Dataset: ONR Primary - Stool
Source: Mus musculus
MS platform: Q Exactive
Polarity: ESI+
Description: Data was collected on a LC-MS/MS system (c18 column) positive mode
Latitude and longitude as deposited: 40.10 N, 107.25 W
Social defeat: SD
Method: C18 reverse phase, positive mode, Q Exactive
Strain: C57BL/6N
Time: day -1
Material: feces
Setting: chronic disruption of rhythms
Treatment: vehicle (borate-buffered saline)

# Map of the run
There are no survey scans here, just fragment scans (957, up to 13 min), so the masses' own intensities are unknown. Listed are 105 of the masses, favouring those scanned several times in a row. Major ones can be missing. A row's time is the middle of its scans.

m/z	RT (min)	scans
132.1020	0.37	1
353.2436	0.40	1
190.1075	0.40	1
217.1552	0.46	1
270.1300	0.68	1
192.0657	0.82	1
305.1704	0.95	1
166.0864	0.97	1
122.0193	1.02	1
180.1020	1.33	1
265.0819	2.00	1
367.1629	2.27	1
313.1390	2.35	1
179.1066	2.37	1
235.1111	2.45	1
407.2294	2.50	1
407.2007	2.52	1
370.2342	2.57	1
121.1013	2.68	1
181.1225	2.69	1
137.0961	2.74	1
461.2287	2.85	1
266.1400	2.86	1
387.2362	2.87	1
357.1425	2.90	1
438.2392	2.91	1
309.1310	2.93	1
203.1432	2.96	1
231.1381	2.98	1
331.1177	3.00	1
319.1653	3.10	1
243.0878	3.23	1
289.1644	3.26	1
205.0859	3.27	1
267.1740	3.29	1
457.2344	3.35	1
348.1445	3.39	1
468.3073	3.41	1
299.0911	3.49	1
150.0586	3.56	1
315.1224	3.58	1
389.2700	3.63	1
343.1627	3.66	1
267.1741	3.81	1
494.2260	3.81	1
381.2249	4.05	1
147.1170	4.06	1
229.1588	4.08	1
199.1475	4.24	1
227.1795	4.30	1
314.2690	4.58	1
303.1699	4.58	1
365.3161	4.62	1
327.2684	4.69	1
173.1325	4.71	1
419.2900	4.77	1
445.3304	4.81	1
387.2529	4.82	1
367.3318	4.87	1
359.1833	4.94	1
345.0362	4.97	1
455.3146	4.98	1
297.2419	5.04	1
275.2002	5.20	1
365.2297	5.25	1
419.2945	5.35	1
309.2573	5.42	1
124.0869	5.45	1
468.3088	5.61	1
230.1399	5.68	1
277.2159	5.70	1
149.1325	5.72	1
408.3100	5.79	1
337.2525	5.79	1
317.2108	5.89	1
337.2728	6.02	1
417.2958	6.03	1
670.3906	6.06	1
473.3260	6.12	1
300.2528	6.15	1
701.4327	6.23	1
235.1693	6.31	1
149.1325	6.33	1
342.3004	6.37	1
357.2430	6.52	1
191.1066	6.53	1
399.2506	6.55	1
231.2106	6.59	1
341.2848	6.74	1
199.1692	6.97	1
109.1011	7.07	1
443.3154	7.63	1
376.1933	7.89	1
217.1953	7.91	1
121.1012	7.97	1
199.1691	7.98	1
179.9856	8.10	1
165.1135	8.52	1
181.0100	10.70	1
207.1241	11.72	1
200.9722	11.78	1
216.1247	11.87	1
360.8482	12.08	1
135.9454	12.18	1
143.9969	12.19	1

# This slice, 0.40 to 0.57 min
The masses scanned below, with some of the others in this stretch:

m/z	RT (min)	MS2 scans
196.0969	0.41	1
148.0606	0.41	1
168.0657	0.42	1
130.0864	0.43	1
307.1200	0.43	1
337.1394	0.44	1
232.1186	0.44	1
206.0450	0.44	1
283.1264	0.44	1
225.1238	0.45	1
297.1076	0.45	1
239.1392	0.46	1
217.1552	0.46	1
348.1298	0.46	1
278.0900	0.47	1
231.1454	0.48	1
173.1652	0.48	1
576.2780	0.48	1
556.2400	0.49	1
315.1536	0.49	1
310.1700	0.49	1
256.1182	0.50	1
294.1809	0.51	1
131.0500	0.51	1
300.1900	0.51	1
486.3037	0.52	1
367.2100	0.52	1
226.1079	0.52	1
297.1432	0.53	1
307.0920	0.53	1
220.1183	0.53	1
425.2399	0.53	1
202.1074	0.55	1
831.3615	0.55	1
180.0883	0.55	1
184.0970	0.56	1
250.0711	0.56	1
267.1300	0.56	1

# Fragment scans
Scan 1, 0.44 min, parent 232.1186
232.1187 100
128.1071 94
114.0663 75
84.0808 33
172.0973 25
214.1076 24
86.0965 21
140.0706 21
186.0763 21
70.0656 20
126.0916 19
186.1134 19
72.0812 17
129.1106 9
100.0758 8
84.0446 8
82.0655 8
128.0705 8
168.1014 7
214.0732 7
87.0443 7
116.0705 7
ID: Ion C10H18NO5+, likely [M+H]+ of C10H17NO5; structure open. (p = 0.77).
Annotated peaks: 232.1187: C10H18NO5+ precursor | 214.1076: C10H16NO4+ (H2O lost) | 186.1134: C9H16NO3+ (CH2O2 lost) | 186.0763: C8H12NO4+ (C2H6O lost) | 172.0973: C8H14NO3+ (C2H4O2 lost) | 168.1014: C9H14NO2+ (CH2O2 + H2O lost) | 140.0706: C7H10NO2+ (C3H8O3 lost) | 128.1071: C7H14NO+ (C3H4O4 lost) | 128.0705: C6H10NO2+ (C4H8O3 lost) | 126.0916: C7H12NO+ (C3H6O4 lost) | 100.0758: C5H10NO+ (C5H8O4 lost) | 87.0443: C4H7O2+ (C6H11NO3 lost) | 86.0965: C5H12N+ (C5H6O5 lost) | 84.0808: C5H10N+ (C5H8O5 lost) | 84.0446: C4H6NO+ (C6H12O4 lost) | 82.0655: C5H8N+ (C5H10O5 lost) | 72.0812: C4H10N+ (C6H8O5 lost) | 70.0656: C4H8N+ (C6H10O5 lost)

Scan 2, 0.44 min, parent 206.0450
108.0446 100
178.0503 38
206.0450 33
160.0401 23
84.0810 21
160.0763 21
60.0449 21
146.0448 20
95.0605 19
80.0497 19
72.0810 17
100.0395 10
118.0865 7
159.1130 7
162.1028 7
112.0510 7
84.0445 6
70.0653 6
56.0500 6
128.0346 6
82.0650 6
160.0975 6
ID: The ion is C10H8NO4+. A better scan would help confirm this. (p = 0.97).
Annotated peaks: 206.0450: C10H8NO4+ precursor | 178.0503: C9H8NO3+ (CO lost) | 160.0401: C9H6NO2+ (CH2O2 lost) | 108.0446: C6H6NO+ (C4H2O3 lost)

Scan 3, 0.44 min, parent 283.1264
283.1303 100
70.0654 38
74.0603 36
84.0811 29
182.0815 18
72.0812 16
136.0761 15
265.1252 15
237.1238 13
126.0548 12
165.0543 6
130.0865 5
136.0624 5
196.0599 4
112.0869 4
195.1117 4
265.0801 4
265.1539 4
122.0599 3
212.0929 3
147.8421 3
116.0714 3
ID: Low-mass fragments fit 130.0865 C6H12NO2+, 116.0714 C5H10NO2+, 112.0869 C5H10N3+, 84.0811 C5H10N+, 74.0603 C3H8NO+, 72.0812 C4H10N+, 70.0654 C4H8N+. Often a marker: 84.0811 (lysine or pipecolate immonium), 70.0654 (proline immonium); isomers are possible. No confident formula. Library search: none.

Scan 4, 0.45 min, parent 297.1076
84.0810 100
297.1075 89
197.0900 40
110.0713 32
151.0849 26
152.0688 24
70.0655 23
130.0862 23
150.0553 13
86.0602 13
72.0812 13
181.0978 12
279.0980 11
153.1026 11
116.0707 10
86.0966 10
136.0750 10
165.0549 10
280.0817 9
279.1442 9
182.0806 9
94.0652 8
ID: Tentatively Aspartyltyrosine, NC(CC(=O)O)C(=O)NC(Cc1ccc(O)cc1)C(=O)O or a related isomer (C13H16N2O6, [M+H]+). A better scan would help confirm this. (p = 0.65).
Annotated peaks: 297.1075: C13H17N2O6+ precursor | 280.0817: C13H14NO6+ (NH3 lost) | 279.0980: C13H15N2O5+ (H2O lost) | 182.0806: C9H12NO3+ (C4H5NO3 lost) | 181.0978: C9H13N2O2+ (C4H4O4 lost) | 165.0549: C9H9O3+ (C4H8N2O3 lost) | 153.1026: C8H13N2O+ (C5H4O5 lost) | 150.0553: C8H8NO2+ (C5H9NO4 lost) | 136.0750: C8H10NO+ (C5H7NO5 lost) | 130.0862: C6H12NO2+ (C7H5NO4 lost) | 116.0707: C5H10NO2+ (C8H7NO4 lost) | 94.0652: C6H8N+ | 86.0966: C5H12N+ | 86.0602: C4H8NO+ | 84.0810: C5H10N+ | 72.0812: C4H10N+ | 70.0655: C4H8N+

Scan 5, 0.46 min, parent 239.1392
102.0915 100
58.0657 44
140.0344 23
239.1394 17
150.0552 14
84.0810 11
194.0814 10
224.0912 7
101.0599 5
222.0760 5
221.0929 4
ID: Ion C12H19N2O3+, likely [M+H]+ of C12H18N2O3; structure open. A better scan would help confirm this. (p = 0.84).
Annotated peaks: 239.1394: C12H19N2O3+ precursor | 194.0814: C10H12NO3+ (C2H7N lost) | 150.0552: C8H8NO2+ (C4H11NO lost) | 140.0344: C6H6NO3+ (C6H13N lost) | 102.0915: C5H12NO+ (C7H7NO2 lost) | 101.0599: C5H9O2+ (C7H10N2O lost) | 84.0810: C5H10N+ (C7H9NO3 lost) | 58.0657: C3H8N+ (C9H11NO3 lost)

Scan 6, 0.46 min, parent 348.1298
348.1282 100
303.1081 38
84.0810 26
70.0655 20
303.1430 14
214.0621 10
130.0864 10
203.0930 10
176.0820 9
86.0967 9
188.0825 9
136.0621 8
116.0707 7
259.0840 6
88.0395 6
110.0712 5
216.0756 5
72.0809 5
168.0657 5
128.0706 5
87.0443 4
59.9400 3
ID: Mass differences fit CH3NO to 303.1081, C6H12O6 to 168.0657. Low-mass fragments fit 130.0864 C6H12NO2+, 116.0707 C5H10NO2+, 110.0712 C5H8N3+, 88.0395 C3H6NO2+, 87.0443 C4H7O2+, 86.0967 C5H12N+, 84.0810 C5H10N+, 72.0809 C4H10N+, 70.0655 C4H8N+. Often a marker: 86.0967 (leucine or isoleucine immonium), 84.0810 (lysine or pipecolate immonium), 70.0655 (proline immonium); isomers are possible. Ranked ion formulas (unconfirmed): C15H18N5O5+ 0.22. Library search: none.

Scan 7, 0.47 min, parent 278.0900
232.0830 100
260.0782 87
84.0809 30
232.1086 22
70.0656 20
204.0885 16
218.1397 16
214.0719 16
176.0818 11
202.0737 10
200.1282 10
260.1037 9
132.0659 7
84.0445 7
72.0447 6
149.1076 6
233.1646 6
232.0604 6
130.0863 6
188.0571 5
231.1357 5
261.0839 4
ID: Low-mass fragments fit 132.0659 C5H10NO3+, 84.0809 C5H10N+, 84.0445 C4H6NO+, 72.0447 C3H6NO+, 70.0656 C4H8N+. Often a marker: 84.0809 (lysine or pipecolate immonium), 70.0656 (proline immonium); isomers are possible. No confident formula. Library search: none.

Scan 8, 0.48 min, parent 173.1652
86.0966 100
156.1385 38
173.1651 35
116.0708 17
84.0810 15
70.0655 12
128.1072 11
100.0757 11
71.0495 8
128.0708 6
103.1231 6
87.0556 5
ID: Ion C9H21N2O+, likely [M+H]+ of C9H20N2O; structure open. (p = 0.96).
Annotated peaks: 173.1651: C9H21N2O+ precursor | 156.1385: C9H18NO+ (NH3 lost) | 128.1072: C7H14NO+ (C2H7N lost) | 103.1231: C5H15N2+ (C4H6O lost) | 100.0757: C5H10NO+ (C4H11N lost) | 87.0556: C3H7N2O+ (C6H14 lost) | 86.0966: C5H12N+ (C4H9NO lost) | 84.0810: C5H10N+ (C4H11NO lost) | 71.0495: C4H7O+ (C5H14N2 lost) | 70.0655: C4H8N+ (C5H13NO lost)

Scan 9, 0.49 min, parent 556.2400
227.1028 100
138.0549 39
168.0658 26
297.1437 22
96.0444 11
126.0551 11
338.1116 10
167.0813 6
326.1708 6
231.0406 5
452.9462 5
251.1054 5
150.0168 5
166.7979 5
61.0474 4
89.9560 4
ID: Low-mass fragments fit 168.0658 C8H10NO3+, 126.0551 C6H8NO2+. No confident formula. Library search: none.

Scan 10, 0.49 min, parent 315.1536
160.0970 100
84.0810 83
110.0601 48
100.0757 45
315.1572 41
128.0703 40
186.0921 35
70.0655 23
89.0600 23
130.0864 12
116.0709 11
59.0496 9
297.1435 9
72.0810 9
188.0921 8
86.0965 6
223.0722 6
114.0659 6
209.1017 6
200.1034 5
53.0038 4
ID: Ion formula probably C14H23N2O6+. Another ion of the same compound would help confirm this. (p = 0.71).
Annotated peaks: 315.1572: C14H23N2O6+ precursor | 297.1435: C14H21N2O5+ (H2O lost) | 209.1017: C8H17O6+ (C6H6N2 lost) | 188.0921: C8H14NO4+ (C6H9NO2 lost) | 186.0921: C12H12NO+ | 160.0970: C7H14NO3+ (C7H9NO3 lost) | 130.0864: C6H12NO2+ (C8H11NO4 lost) | 128.0703: C6H10NO2+ (C8H13NO4 lost) | 116.0709: C5H10NO2+ (C9H13NO4 lost) | 110.0601: C6H8NO+ | 100.0757: C5H10NO+ | 89.0600: C4H9O2+ | 86.0965: C5H12N+ | 84.0810: C5H10N+ | 72.0810: C4H10N+ | 70.0655: C4H8N+ | 59.0496: C3H7O+

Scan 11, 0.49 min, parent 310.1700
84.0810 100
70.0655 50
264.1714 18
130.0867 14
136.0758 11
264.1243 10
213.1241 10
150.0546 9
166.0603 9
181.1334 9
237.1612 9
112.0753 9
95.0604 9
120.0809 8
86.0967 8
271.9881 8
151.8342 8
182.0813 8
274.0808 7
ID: Low-mass fragments fit 136.0758 C8H10NO+, 130.0867 C6H12NO2+, 120.0809 C8H10N+, 95.0604 C5H7N2+, 86.0967 C5H12N+, 84.0810 C5H10N+, 70.0655 C4H8N+. Often a marker: 84.0810 (lysine or pipecolate immonium), 70.0655 (proline immonium); isomers are possible. No confident formula. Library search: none.

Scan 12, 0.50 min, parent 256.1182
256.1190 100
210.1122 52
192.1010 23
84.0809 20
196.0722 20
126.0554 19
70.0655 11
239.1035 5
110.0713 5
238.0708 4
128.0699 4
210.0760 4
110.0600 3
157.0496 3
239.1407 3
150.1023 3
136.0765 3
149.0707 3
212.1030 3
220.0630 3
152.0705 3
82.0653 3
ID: Ion C12H18NO5+, likely [M+H]+ of C12H17NO5; structure open. A better scan would help confirm this. (p = 0.82).
Annotated peaks: 256.1190: C12H18NO5+ precursor | 210.1122: C11H16NO3+ (CH2O2 lost) | 210.0760: C10H12NO4+ (C2H6O lost) | 157.0496: C7H9O4+ (C5H9NO lost) | 152.0705: C8H10NO2+ (C4H8O3 lost) | 136.0765: C8H10NO+ (C4H8O4 lost) | 128.0699: C6H10NO2+ (C6H8O3 lost) | 126.0554: C6H8NO2+ (C6H10O3 lost) | 110.0600: C6H8NO+ (C6H10O4 lost) | 84.0809: C5H10N+ (C7H8O5 lost) | 82.0653: C5H8N+ (C7H10O5 lost) | 70.0655: C4H8N+ (C8H10O5 lost)

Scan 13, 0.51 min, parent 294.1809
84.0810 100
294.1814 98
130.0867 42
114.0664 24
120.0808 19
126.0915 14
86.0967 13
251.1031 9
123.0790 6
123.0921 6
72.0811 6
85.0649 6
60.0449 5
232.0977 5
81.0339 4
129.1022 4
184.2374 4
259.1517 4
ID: Ion formula probably C15H24N3O3+. (p = 0.74).
Annotated peaks: 294.1814: C15H24N3O3+ precursor | 130.0867: C6H12NO2+ (C9H12N2O lost) | 129.1022: C6H13N2O+ (C9H11NO2 lost) | 126.0915: C7H12NO+ (C8H12N2O2 lost) | 123.0921: C7H11N2+ (C8H13NO3 lost) | 120.0808: C8H10N+ (C7H14N2O3 lost) | 114.0664: C4H8N3O+ (C11H16O2 lost) | 86.0967: C5H12N+ | 85.0649: C5H9O+ | 84.0810: C5H10N+ | 81.0339: C5H5O+ | 72.0811: C4H10N+ | 60.0449: C2H6NO+

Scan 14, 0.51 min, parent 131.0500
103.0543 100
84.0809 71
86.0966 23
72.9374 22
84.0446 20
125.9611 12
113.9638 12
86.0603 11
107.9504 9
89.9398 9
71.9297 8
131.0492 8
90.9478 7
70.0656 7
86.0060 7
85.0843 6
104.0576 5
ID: Mass differences fit CO to 103.0543. Low-mass fragments fit 103.0543 C8H7+, 84.0809 C5H10N+, 70.0656 C4H8N+. Often a marker: 84.0809 (lysine or pipecolate immonium); isomers are possible. No confident formula. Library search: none.

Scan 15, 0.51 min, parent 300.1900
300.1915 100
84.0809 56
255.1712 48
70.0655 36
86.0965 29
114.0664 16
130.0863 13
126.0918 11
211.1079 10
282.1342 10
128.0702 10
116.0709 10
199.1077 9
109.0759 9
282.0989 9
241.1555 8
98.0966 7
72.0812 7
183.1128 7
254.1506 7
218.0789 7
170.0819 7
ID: Ion formula probably C14H26N3O4+. A better scan would help confirm this. (p = 0.67).
Annotated peaks: 300.1915: C14H26N3O4+ precursor | 255.1712: C13H23N2O3+ (CH3NO lost) | 254.1506: C12H20N3O3+ (C2H6O lost) | 241.1555: C12H21N2O3+ (C2H5NO lost) | 211.1079: C10H15N2O3+ (C4H11NO lost) | 199.1077: C9H15N2O3+ (C5H11NO lost) | 183.1128: C9H15N2O2+ (C5H11NO2 lost) | 170.0819: C8H12NO3+ (C6H14N2O lost) | 130.0863: C6H12NO2+ (C8H14N2O2 lost) | 128.0702: C6H10NO2+ (C8H16N2O2 lost) | 126.0918: C7H12NO+ (C7H14N2O3 lost) | 116.0709: C5H10NO2+ (C9H16N2O2 lost) | 114.0664: C4H8N3O+ (C10H18O3 lost) | 109.0759: C6H9N2+ (C8H17NO4 lost) | 98.0966: C6H12N+ | 86.0965: C5H12N+ | 84.0809: C5H10N+ | 72.0812: C4H10N+ | 70.0655: C4H8N+

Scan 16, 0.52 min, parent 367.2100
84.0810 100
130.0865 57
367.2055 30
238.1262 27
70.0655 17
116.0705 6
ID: Low-mass fragments fit 130.0865 C6H12NO2+, 116.0705 C5H10NO2+, 84.0810 C5H10N+, 70.0655 C4H8N+. Often a marker: 84.0810 (lysine or pipecolate immonium), 70.0655 (proline immonium); isomers are possible. No confident formula. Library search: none.

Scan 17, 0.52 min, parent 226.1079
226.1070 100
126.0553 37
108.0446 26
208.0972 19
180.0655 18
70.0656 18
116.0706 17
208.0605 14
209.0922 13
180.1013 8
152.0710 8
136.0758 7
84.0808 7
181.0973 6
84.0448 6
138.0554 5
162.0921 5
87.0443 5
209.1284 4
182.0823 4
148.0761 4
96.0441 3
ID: Ion C11H16NO4+, likely [M+H]+ of C11H15NO4; structure open. (p = 0.75).
Annotated peaks: 226.1070: C11H16NO4+ precursor | 208.0972: C11H14NO3+ (H2O lost) | 182.0823: C9H12NO3+ (C2H4O lost) | 180.1013: C10H14NO2+ (CH2O2 lost) | 180.0655: C9H10NO3+ (C2H6O lost) | 162.0921: C10H12NO+ (CH2O2 + H2O lost) | 152.0710: C8H10NO2+ (C3H6O2 lost) | 148.0761: C9H10NO+ (C2H6O3 lost) | 138.0554: C7H8NO2+ (C4H8O2 lost) | 136.0758: C8H10NO+ (C3H6O3 lost) | 126.0553: C6H8NO2+ (C5H8O2 lost) | 116.0706: C5H10NO2+ (C6H6O2 lost) | 108.0446: C6H6NO+ (C5H10O3 lost) | 96.0441: C5H6NO+ (C6H10O3 lost) | 87.0443: C4H7O2+ (C7H9NO2 lost) | 84.0808: C5H10N+ (C6H6O4 lost) | 84.0448: C4H6NO+ (C7H10O3 lost) | 70.0656: C4H8N+ (C7H8O4 lost)

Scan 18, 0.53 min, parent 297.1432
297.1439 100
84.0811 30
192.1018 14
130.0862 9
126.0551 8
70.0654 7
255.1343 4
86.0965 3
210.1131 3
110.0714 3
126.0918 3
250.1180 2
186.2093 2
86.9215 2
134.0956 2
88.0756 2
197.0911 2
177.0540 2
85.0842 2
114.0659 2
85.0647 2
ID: Ion C14H21N2O5+, likely [M+H]+ of C14H20N2O5; structure open. A better scan would help confirm this. (p = 0.86).
Annotated peaks: 297.1439: C14H21N2O5+ precursor | 255.1343: C12H19N2O4+ (C2H2O lost) | 210.1131: C11H16NO3+ (C3H5NO2 lost) | 192.1018: C11H14NO2+ (C3H7NO3 lost) | 177.0540: C10H9O3+ (C4H12N2O2 lost) | 130.0862: C6H12NO2+ (C8H9NO3 lost) | 126.0918: C7H12NO+ (C7H9NO4 lost) | 126.0551: C6H8NO2+ (C8H13NO3 lost) | 88.0756: C4H10NO+ | 86.0965: C5H12N+ | 85.0647: C5H9O+ | 84.0811: C5H10N+ | 70.0654: C4H8N+

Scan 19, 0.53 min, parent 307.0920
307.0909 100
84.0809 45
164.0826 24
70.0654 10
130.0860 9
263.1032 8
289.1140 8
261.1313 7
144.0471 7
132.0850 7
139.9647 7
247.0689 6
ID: Mass differences fit CO2 to 263.1032. Ranked ion formulas (unconfirmed): C14H15N2O6+ 0.66. If right, neutral C14H14N2O6, [M+H]+. Under C14H15N2O6+: assigned product ions: 263.1032 C13H15N2O4+, 84.0809 C5H10N+, 70.0654 C4H8N+. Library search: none.

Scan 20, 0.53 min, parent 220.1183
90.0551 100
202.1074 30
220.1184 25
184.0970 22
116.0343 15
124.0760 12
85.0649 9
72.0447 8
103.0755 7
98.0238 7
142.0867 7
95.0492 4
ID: [M+H]+, C9H17NO5, CC(C)(CO)C(O)C(=O)NCCC(=O)O, pantothenic acid [level 2].
Annotated peaks: 220.1184: C9H18NO5+ precursor | 202.1074: C9H16NO4+ (H2O lost) | 184.0970: C9H14NO3+ (2 H2O lost) | 142.0867: C7H12NO2+ (C2H6O3 lost) | 124.0760: C7H10NO+ | 116.0343: C4H6NO3+ (C5H12O2 lost) | 103.0755: C5H11O2+ (C4H7NO3 lost) | 98.0238: C4H4NO2+ | 95.0492: C6H7O+ | 90.0551: C3H8NO2+ (C6H10O3 lost) | 85.0649: C5H9O+ (C4H9NO4 lost) | 72.0447: C3H6NO+ (C6H12O4 lost)

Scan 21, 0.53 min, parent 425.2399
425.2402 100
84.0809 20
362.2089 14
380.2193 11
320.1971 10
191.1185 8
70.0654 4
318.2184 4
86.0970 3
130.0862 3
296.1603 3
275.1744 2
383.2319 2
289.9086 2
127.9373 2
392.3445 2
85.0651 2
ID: Ion C20H33N4O6+, likely [M+H]+ of C20H32N4O6; structure open. (p = 0.72). Class: Carboxylic acids and derivatives.
Annotated peaks: 425.2402: C20H33N4O6+ precursor | 380.2193: C19H30N3O5+ (CH3NO lost) | 362.2089: C19H28N3O4+ (CH5NO2 lost) | 320.1971: C17H26N3O3+ (C3H7NO3 lost) | 318.2184: C18H28N3O2+ (C2H5NO4 lost) | 296.1603: C14H22N3O4+ (C6H11NO2 lost) | 275.1744: C16H23N2O2+ (C4H10N2O4 lost) | 191.1185: C11H15N2O+ | 130.0862: C6H12NO2+ | 86.0970: C5H12N+ | 85.0651: C5H9O+ | 84.0809: C5H10N+ | 70.0654: C4H8N+

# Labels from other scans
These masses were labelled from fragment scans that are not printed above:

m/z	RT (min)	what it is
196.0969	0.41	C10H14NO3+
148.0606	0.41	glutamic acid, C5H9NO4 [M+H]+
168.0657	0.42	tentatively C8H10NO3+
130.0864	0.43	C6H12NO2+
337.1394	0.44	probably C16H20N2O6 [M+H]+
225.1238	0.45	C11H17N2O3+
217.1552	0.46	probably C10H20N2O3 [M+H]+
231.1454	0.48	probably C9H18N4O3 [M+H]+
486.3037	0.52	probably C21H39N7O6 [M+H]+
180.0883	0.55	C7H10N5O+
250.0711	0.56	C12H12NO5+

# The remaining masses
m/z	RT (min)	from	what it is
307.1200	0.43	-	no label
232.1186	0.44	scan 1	probably C10H17NO5 [M+H]+
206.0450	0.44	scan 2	probably C10H8NO4+
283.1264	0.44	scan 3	no label
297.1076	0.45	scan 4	tentatively Aspartyltyrosine or an isomer, C13H16N2O6 [M+H]+
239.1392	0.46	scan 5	probably C12H18N2O3 [M+H]+
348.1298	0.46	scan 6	no label
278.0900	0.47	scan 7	no label
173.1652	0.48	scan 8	probably C9H20N2O [M+H]+
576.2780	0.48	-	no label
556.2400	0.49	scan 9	no label
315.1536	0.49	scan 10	tentatively C14H23N2O6+
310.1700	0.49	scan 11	no label
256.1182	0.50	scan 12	probably C12H17NO5 [M+H]+
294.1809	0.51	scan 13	tentatively C15H24N3O3+
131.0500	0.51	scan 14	no label
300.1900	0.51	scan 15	tentatively C14H26N3O4+
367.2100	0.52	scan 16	no label
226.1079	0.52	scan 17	probably C11H15NO4 [M+H]+
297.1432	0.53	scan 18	probably C14H20N2O5 [M+H]+
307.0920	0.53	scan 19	no label
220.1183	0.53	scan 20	putatively pantothenic acid, C9H17NO5 [M+H]+
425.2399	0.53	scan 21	probably C20H32N4O6 [M+H]+
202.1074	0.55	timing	probably [M+H-H2O]+ of the molecule that gives 220.1183 (putatively pantothenic acid)
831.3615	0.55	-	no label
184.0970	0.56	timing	probably [M+H-2H2O]+ of the molecule that gives 220.1183 (putatively pantothenic acid)
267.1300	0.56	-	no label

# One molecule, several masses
- At 0.53 min, 3 masses probably come from one molecule, putatively pantothenic acid (C9H17NO5): 220.1183 [M+H]+, 202.1074 [M+H-H2O]+ and 184.0970 [M+H-2H2O]+.